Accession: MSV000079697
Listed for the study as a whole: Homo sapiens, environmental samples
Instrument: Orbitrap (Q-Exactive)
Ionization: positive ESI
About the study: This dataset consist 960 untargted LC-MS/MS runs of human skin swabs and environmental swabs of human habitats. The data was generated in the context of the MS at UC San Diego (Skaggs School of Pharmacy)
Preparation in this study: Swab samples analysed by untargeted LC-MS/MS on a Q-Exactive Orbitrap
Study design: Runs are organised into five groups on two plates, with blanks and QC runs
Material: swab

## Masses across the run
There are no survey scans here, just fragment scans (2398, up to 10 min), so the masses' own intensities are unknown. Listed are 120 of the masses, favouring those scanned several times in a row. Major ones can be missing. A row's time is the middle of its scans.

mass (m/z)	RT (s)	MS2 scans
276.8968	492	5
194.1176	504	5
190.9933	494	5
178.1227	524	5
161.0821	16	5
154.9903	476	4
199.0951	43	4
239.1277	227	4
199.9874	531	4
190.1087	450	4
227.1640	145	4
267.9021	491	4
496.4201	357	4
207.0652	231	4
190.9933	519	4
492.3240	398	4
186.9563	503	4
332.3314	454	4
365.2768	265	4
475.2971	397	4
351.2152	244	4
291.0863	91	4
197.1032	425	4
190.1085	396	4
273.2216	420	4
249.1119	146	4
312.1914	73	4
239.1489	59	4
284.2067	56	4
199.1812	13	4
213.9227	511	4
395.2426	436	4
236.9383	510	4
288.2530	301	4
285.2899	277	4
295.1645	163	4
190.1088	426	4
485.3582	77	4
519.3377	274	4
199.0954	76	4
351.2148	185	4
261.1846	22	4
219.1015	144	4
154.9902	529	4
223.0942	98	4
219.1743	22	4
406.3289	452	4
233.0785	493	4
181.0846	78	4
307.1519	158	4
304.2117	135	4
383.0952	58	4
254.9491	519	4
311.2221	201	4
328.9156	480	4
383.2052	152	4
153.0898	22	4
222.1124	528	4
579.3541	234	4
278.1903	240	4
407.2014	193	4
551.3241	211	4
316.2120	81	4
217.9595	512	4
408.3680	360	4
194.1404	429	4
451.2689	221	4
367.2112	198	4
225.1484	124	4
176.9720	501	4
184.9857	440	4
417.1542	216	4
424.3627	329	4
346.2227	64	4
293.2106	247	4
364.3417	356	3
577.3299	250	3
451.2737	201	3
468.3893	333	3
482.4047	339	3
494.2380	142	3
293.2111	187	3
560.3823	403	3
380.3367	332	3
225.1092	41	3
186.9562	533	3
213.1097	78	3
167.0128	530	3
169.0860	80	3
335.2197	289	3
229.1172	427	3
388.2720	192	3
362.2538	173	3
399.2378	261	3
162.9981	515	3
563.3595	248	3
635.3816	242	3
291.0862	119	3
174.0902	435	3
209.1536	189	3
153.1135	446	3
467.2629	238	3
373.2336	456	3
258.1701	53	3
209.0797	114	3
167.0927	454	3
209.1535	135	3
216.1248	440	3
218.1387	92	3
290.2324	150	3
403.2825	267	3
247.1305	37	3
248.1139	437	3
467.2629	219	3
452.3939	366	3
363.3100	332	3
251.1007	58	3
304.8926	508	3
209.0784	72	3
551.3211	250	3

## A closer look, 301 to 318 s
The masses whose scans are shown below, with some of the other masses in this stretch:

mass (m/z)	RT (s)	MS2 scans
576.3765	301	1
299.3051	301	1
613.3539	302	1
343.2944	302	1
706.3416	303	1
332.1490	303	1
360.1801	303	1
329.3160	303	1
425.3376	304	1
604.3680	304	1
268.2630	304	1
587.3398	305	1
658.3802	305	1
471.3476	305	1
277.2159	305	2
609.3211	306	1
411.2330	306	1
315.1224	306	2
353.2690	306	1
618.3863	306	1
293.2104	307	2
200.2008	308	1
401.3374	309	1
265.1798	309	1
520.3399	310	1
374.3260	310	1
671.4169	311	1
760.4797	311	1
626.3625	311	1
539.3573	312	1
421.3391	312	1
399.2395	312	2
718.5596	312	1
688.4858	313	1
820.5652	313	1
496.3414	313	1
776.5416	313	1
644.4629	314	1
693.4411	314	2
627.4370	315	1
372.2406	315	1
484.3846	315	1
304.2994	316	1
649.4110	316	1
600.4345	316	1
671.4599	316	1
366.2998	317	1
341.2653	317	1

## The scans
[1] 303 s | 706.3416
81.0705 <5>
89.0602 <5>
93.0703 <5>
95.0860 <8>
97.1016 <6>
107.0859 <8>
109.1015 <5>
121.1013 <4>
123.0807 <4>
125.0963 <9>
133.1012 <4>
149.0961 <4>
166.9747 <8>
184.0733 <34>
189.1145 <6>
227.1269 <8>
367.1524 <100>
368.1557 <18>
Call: Small ions: 125.0963 C8H13O+, 107.0859 C8H11+, 97.1016 C7H13+, 95.0860 C7H11+, 81.0705 C6H9+. Tentative formulas, best first: C29H57NO16P+ 0.24. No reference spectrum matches.

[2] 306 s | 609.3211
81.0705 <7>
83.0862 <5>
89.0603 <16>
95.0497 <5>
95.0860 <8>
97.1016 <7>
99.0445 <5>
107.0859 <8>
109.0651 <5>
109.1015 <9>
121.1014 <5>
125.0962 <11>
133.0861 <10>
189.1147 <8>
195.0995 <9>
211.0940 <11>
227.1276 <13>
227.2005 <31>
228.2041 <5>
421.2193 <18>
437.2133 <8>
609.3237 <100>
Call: Ion formula probably C30H50NaO11+.
Assigned peaks:
- 81.0705: C6H9+
- 83.0862: C6H11+
- 89.0603: C4H9O2+
- 95.0497: C6H7O+
- 95.0860: C7H11+
- 97.1016: C7H13+
- 99.0445: C5H7O2+
- 107.0859: C8H11+
- 109.0651: C7H9O+
- 109.1015: C8H13+
- 121.1014: C9H13+
- 125.0962: C8H13O+
- 133.0861: C6H13O3+
- 195.0995: C9H16NaO3+
- 211.0940: C9H16NaO4+
- 227.1276: C12H19O4+
- 227.2005: C14H27O2+
- 421.2193: C21H34NaO7+
- 437.2133: C21H34NaO8+
- 609.3237: C30H50NaO11+ precursor

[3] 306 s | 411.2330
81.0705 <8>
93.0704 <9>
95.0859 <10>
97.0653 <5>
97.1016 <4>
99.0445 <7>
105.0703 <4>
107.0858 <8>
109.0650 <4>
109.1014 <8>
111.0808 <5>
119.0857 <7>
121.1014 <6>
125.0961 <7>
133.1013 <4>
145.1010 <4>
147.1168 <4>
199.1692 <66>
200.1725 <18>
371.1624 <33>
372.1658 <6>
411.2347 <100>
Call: Ion formula probably C20H36NaO7+.
Assigned peaks:
- 81.0705: C6H9+
- 93.0704: C7H9+
- 95.0859: C7H11+
- 97.0653: C6H9O+
- 97.1016: C7H13+
- 99.0445: C5H7O2+
- 105.0703: C8H9+
- 107.0858: C8H11+
- 109.0650: C7H9O+
- 109.1014: C8H13+
- 111.0808: C7H11O+
- 119.0857: C9H11+
- 121.1014: C9H13+
- 125.0961: C8H13O+
- 133.1013: C10H13+
- 145.1010: C11H13+
- 147.1168: C11H15+
- 199.1692: C12H23O2+
- 411.2347: C20H36NaO7+ precursor

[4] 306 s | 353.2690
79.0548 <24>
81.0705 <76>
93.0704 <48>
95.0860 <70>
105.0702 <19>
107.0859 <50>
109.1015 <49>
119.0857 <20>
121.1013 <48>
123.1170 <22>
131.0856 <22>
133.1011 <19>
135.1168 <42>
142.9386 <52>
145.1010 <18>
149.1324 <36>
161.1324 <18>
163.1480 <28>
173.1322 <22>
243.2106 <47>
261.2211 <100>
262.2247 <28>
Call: Tentatively the lipid MG 18:3 (C21H36O4, [M+H]+).
Assigned peaks:
- 79.0548: C6H7+
- 81.0705: C6H9+
- 93.0704: C7H9+
- 95.0860: C7H11+
- 105.0702: C8H9+
- 107.0859: C8H11+
- 109.1015: C8H13+
- 119.0857: C9H11+
- 121.1013: C9H13+
- 123.1170: C9H15+
- 131.0856: C10H11+
- 133.1011: C10H13+
- 135.1168: C10H15+
- 145.1010: C11H13+
- 149.1324: C11H17+
- 161.1324: C12H17+
- 163.1480: C12H19+
- 173.1322: C13H17+
- 243.2106: C18H27+
- 261.2211: C18H29O+ (C3H8O3 lost)

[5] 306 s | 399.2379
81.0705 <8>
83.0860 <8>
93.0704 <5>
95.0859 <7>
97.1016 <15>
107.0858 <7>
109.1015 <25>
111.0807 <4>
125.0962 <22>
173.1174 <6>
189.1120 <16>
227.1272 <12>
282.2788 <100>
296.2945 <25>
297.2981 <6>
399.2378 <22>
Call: Ion formula probably C21H35O7+. May be an in-source fragment. Much of the strong signal is not assigned to this ion.

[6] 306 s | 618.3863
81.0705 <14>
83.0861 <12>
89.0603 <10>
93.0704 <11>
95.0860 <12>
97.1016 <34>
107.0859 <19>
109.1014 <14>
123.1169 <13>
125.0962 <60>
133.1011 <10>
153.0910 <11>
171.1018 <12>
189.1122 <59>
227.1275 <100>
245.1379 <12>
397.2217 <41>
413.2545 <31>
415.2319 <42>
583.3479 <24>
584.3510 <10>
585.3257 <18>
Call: Ion formula probably C31H56NO11+.
Assigned peaks:
- 81.0705: C6H9+
- 83.0861: C6H11+
- 89.0603: C4H9O2+
- 93.0704: C7H9+
- 95.0860: C7H11+
- 97.1016: C7H13+
- 107.0859: C8H11+
- 109.1014: C8H13+
- 123.1169: C9H15+
- 125.0962: C8H13O+
- 133.1011: C10H13+
- 153.0910: C9H13O2+
- 171.1018: C9H15O3+
- 189.1122: C9H17O4+
- 227.1275: C12H19O4+
- 245.1379: C12H21O5+
- 397.2217: C21H33O7+
- 413.2545: C22H37O7+
- 415.2319: C21H35O8+
- 583.3479: C31H51O10+ (H2O + NH3 lost)

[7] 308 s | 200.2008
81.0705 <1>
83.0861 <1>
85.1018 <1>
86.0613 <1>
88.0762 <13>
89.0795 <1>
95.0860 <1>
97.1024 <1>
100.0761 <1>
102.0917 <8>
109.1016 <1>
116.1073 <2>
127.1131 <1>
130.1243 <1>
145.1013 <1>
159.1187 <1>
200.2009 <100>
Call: Likely Dodecanamide, CCCCCCCCCCCC(N)=O or a close isomer (C12H25NO, [M+H]+).
Assigned peaks:
- 81.0705: C6H9+
- 83.0861: C6H11+
- 85.1018: C6H13+
- 88.0762: C4H10NO+
- 95.0860: C7H11+
- 100.0761: C5H10NO+
- 102.0917: C5H12NO+ (C7H14 lost)
- 109.1016: C8H13+
- 116.1073: C6H14NO+ (C6H12 lost)
- 200.2009: C12H26NO+ precursor

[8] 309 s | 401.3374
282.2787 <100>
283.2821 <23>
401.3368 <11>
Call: [M+H]+ of C22H44N2O4; a weak lead is CCCCCCCCCCCCCCCC(=O)NCCN(CCO)CC(=O)O or something close to it.
Assigned peaks:
- 282.2787: C18H36NO+
- 401.3368: C22H45N2O4+ precursor

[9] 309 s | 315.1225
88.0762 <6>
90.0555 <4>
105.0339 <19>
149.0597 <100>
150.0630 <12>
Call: Likely Diethylene glycol dibenzoate, O=C(OCCOCCOC(=O)c1ccccc1)c1ccccc1 or a close isomer (C18H18O5, [M+H]+).
Assigned peaks:
- 105.0339: C7H5O+
- 149.0597: C9H9O2+
Structure candidates for C18H18O5 [M+H]+, most likely first:
- Diethylene glycol dibenzoate, O=C(OCCOCCOC(=O)c1ccccc1)c1ccccc1 (0.42)
- none of these (0.58)

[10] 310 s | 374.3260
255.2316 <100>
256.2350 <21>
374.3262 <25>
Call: Likely bis(2-hydroxyethyl)-methyl-(2-tetradecanoyloxyethyl)azanium, CCCCCCCCCCCCCC(=O)OCC[N+](C)(CCO)CCO or a close isomer (C21H44NO4, [M]+).
Assigned peaks:
- 255.2316: C16H31O2+
- 374.3262: C21H44NO4+ precursor

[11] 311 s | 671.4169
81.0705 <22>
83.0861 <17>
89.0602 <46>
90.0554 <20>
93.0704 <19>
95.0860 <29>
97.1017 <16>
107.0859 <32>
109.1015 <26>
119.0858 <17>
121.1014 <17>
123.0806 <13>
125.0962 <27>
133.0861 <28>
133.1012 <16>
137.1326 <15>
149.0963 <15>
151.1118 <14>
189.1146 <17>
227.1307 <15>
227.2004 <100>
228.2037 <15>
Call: Small ions: 151.1118 C10H15O+, 149.0963 C10H13O+, 137.1326 C10H17+, 133.1012 C10H13+, 133.0861 C6H13O3+, 125.0962 C8H13O+, 123.0806 C8H11O+, 121.1014 C9H13+, 119.0858 C9H11+, 109.1015 C8H13+, 107.0859 C8H11+, 97.1017 C7H13+, 95.0860 C7H11+, 93.0704 C7H9+, 90.0554 C3H8NO2+, 89.0602 C4H9O2+, 83.0861 C6H11+, 81.0705 C6H9+. Possible markers: 133.0861 (polyethylene glycol unit), 89.0602 (polyethylene glycol unit). Formula: undetermined. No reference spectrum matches.

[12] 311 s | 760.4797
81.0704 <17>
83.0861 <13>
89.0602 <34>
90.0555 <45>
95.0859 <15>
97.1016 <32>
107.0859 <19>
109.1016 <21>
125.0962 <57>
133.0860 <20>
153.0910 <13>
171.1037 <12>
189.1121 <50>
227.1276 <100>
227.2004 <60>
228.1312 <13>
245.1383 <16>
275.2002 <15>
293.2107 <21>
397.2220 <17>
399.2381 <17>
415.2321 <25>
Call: Ion formula probably C39H70NO13+. A better scan would help confirm this.
Assigned peaks:
- 81.0704: C6H9+
- 83.0861: C6H11+
- 89.0602: C4H9O2+
- 95.0859: C7H11+
- 97.1016: C7H13+
- 107.0859: C8H11+
- 109.1016: C8H13+
- 125.0962: C8H13O+
- 133.0860: C6H13O3+
- 153.0910: C9H13O2+
- 171.1037: C12H13N+•
- 189.1121: C9H17O4+
- 227.1276: C12H19O4+
- 227.2004: C14H27O2+
- 245.1383: C12H21O5+
- 275.2002: C18H27O2+
- 293.2107: C18H29O3+
- 397.2220: C21H33O7+
- 399.2381: C21H35O7+
- 415.2321: C21H35O8+

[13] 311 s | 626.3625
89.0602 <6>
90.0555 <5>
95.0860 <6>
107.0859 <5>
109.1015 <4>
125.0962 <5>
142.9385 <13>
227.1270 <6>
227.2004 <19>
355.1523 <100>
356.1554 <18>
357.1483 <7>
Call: Small ions: 125.0962 C8H13O+, 95.0860 C7H11+, 89.0602 C4H9O2+. Formula: undetermined. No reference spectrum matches.

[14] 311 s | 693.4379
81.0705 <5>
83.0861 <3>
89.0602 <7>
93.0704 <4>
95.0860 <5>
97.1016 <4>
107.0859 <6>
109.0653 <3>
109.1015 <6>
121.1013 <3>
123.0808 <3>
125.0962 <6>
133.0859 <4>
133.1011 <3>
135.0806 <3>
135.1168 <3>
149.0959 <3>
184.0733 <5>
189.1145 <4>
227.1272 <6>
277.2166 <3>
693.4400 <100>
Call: Small ions: 135.1168 C10H15+, 135.0806 C9H11O+, 133.1011 C10H13+, 133.0859 C6H13O3+, 125.0962 C8H13O+, 123.0808 C8H11O+, 121.1013 C9H13+, 109.1015 C8H13+, 109.0653 C7H9O+, 107.0859 C8H11+, 97.1016 C7H13+, 95.0860 C7H11+, 93.0704 C7H9+, 89.0602 C4H9O2+, 83.0861 C6H11+, 81.0705 C6H9+. Possible markers: 133.0859 (polyethylene glycol unit), 89.0602 (polyethylene glycol unit). Formula: undetermined. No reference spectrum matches.

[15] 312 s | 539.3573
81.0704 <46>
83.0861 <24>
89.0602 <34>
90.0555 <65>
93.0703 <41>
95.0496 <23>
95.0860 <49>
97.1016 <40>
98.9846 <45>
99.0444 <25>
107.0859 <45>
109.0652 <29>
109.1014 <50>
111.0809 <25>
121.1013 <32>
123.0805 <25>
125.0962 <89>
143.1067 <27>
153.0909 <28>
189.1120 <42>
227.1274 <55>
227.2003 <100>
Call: Ion formula probably C30H51O8+. A better scan would help confirm this.
Assigned peaks:
- 81.0704: C6H9+
- 83.0861: C6H11+
- 93.0703: C7H9+
- 95.0496: C6H7O+
- 95.0860: C7H11+
- 97.1016: C7H13+
- 99.0444: C5H7O2+
- 107.0859: C8H11+
- 109.0652: C7H9O+
- 109.1014: C8H13+
- 111.0809: C7H11O+
- 121.1013: C9H13+
- 123.0805: C8H11O+
- 125.0962: C8H13O+
- 143.1067: C8H15O2+
- 153.0909: C9H13O2+
- 189.1120: C9H17O4+
- 227.1274: C12H19O4+
- 227.2003: C14H27O2+

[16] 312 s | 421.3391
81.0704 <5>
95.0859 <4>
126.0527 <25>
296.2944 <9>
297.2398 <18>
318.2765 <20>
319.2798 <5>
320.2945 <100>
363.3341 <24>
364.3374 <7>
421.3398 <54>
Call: [M+Na]+ of C23H46N2O3; a weak lead is pendecamaine, CCCCCCCCCCCCCCCC(=O)NCCC[N+](C)(C)CC(=O)[O-] or something close to it. Another ion of the same compound would help confirm this.
Assigned peaks:
- 81.0704: C6H9+
- 95.0859: C7H11+
- 126.0527: C4H9NNaO2+
- 296.2944: C19H38NO+
- 297.2398: C16H34NaO3+
- 318.2765: C19H37NNaO+
- 320.2945: C21H38NO+
- 363.3341: C21H44N2NaO+ (C2H2O2 lost)
- 421.3398: C23H46N2NaO3+ precursor

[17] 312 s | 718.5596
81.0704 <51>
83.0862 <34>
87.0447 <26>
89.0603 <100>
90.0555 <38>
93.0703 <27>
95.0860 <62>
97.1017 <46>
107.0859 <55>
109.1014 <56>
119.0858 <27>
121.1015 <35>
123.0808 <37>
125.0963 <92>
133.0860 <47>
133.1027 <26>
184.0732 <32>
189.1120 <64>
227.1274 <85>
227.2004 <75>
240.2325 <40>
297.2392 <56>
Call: Small ions: 133.0860 C6H13O3+, 125.0963 C8H13O+, 123.0808 C8H11O+, 121.1015 C9H13+, 119.0858 C9H11+, 109.1014 C8H13+, 107.0859 C8H11+, 97.1017 C7H13+, 95.0860 C7H11+, 93.0703 C7H9+, 90.0555 C3H8NO2+, 89.0603 C4H9O2+, 87.0447 C4H7O2+, 83.0862 C6H11+, 81.0704 C6H9+. Possible markers: 133.0860 (polyethylene glycol unit), 89.0603 (polyethylene glycol unit). Formula: undetermined. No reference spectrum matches.

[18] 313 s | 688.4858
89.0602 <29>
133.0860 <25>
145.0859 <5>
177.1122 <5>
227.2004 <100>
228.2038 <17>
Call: C33H70NO13+; most likely C33H66O13 as [M+NH4]+. No structure assigned.
Assigned peaks:
- 89.0602: C4H9O2+
- 133.0860: C6H13O3+
- 145.0859: C7H13O3+
- 177.1122: C8H17O4+
- 227.2004: C14H27O2+
Structure candidates for C33H66O13 [M+NH4]+, most likely first:
- CCCCCCCCCCCC(=O)OCCOCCOCCOCCOCCOCC(O)COCCOCCOCCOCCO (in silico) (0.09)
- CCCCCCCCCCCC(=O)OCCOCCOCCOCCOCCOCCOCCOCCOCCOCC(O)CO (in silico) (0.05)
- none of these (0.86)

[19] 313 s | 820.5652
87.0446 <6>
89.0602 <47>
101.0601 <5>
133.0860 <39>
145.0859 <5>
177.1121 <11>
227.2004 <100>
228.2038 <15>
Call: Small ions: 133.0860 C6H13O3+, 89.0602 C4H9O2+, 87.0446 C4H7O2+. Possible markers: 133.0860 (polyethylene glycol unit), 89.0602 (polyethylene glycol unit). Formula: undetermined. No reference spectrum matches.

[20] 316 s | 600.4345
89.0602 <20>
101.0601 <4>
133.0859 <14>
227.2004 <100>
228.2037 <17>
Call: C29H62NO11+; most likely C29H58O11 as [M+NH4]+. No structure assigned.
Assigned peaks:
- 89.0602: C4H9O2+
- 101.0601: C5H9O2+
- 133.0859: C6H13O3+
- 227.2004: C14H27O2+
Structure candidates for C29H58O11 [M+NH4]+, most likely first:
- CCCCCCCCCCCC(=O)OCCOCCOCCOCCOCC(O)COCCOCCOCCO (in silico) (0.05)
- CCCCCCCCCCCC(=O)OCCOCC(O)COCCOCCOCCOCCOCCOCCO (in silico) (0.04)
- CCCCCCCCCCCC(=O)OCCOCCOCCOCCOCCOCCOCCOCC(O)CO (in silico) (0.03)
- CCCCCCCCCCCC(=O)OCCOCCOCCOCC(O)COCCOCCOCCOCCO (in silico) (0.03)
- none of these (0.85)

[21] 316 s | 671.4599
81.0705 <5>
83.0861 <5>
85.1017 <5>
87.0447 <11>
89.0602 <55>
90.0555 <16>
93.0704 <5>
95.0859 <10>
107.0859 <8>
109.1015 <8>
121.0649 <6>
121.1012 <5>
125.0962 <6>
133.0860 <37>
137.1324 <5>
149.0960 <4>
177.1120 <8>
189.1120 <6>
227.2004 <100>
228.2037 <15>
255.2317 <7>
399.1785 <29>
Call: Appears at about the same time as scan 18, and together they fit one molecule, C33H66O13, as [M+NH4]+ there and [M+H]+ here. The ion is then C33H67O13+.
Assigned peaks:
- 81.0705: C6H9+
- 83.0861: C6H11+
- 85.1017: C6H13+
- 87.0447: C4H7O2+
- 89.0602: C4H9O2+
- 93.0704: C7H9+
- 95.0859: C7H11+
- 107.0859: C8H11+
- 109.1015: C8H13+
- 121.0649: C8H9O+
- 121.1012: C9H13+
- 125.0962: C8H13O+
- 133.0860: C6H13O3+
- 137.1324: C10H17+
- 149.0960: C10H13O+
- 177.1120: C8H17O4+
- 189.1120: C9H17O4+
- 227.2004: C14H27O2+
- 255.2317: C16H31O2+

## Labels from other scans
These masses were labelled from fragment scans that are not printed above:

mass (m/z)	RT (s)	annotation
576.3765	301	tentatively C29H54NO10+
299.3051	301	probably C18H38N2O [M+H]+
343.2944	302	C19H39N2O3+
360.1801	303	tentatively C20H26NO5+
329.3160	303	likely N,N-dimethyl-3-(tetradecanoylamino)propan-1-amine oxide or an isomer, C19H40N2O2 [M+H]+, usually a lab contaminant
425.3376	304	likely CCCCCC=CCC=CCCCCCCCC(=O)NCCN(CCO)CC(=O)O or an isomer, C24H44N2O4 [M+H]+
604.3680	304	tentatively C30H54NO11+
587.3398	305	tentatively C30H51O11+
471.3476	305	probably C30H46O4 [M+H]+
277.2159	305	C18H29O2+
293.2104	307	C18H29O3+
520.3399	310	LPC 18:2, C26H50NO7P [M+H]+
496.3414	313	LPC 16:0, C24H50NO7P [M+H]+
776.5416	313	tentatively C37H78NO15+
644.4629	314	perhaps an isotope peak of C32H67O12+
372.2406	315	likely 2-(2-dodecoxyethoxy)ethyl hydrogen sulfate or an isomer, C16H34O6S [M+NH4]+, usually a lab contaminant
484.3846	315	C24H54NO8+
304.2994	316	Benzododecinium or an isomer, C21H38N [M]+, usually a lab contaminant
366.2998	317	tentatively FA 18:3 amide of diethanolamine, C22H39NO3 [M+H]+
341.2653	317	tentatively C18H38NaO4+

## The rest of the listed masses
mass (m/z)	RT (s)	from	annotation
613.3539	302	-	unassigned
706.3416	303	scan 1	unassigned
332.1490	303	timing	probably [M+NH4]+ of the molecule that gives 315.1224 (likely Diethylene glycol dibenzoate or an isomer), usually a lab contaminant
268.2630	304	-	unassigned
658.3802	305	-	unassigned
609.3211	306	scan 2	tentatively C30H50NaO11+
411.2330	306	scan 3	tentatively C20H36NaO7+
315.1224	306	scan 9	likely Diethylene glycol dibenzoate or an isomer, C18H18O5 [M+H]+, usually a lab contaminant
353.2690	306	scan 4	tentatively MG 18:3, C21H36O4 [M+H]+
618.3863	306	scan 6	tentatively C31H56NO11+
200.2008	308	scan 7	likely Dodecanamide or an isomer, C12H25NO [M+H]+, usually a lab contaminant
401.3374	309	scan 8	tentatively CCCCCCCCCCCCCCCC(=O)NCCN(CCO)CC(=O)O or an isomer, C22H44N2O4 [M+H]+, usually a lab contaminant
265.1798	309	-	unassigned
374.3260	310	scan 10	likely bis(2-hydroxyethyl)-methyl-(2-tetradecanoyloxyethyl)azanium or an isomer, C21H44NO4 [M]+, usually a lab contaminant
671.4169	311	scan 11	unassigned
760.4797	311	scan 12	tentatively C39H70NO13+
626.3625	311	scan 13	unassigned
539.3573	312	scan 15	tentatively C30H51O8+
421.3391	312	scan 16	tentatively pendecamaine or an isomer, C23H46N2O3 [M+Na]+, usually a lab contaminant
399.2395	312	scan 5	tentatively C21H35O7+ (the spectrum may be mixed)
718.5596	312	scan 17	unassigned
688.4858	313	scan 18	probably C33H66O13 [M+NH4]+
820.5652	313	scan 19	unassigned
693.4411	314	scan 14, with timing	probably [M+Na]+ of the molecule that gives 688.4858 (C33H66O13)
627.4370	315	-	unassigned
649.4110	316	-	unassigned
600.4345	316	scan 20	probably C29H58O11 [M+NH4]+
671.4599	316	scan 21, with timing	probably [M+H]+ of the molecule that gives 688.4858 (C33H66O13)

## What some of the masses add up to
- At 306 s, 2 masses probably come from one molecule, likely Diethylene glycol dibenzoate or an isomer (C18H18O5), usually a lab contaminant: 315.1224 [M+H]+ and 332.1490 [M+NH4]+.
- At 313 s, 3 masses probably come from one molecule, C33H66O13: 688.4858 [M+NH4]+, 671.4599 [M+H]+ and 693.4411 [M+Na]+.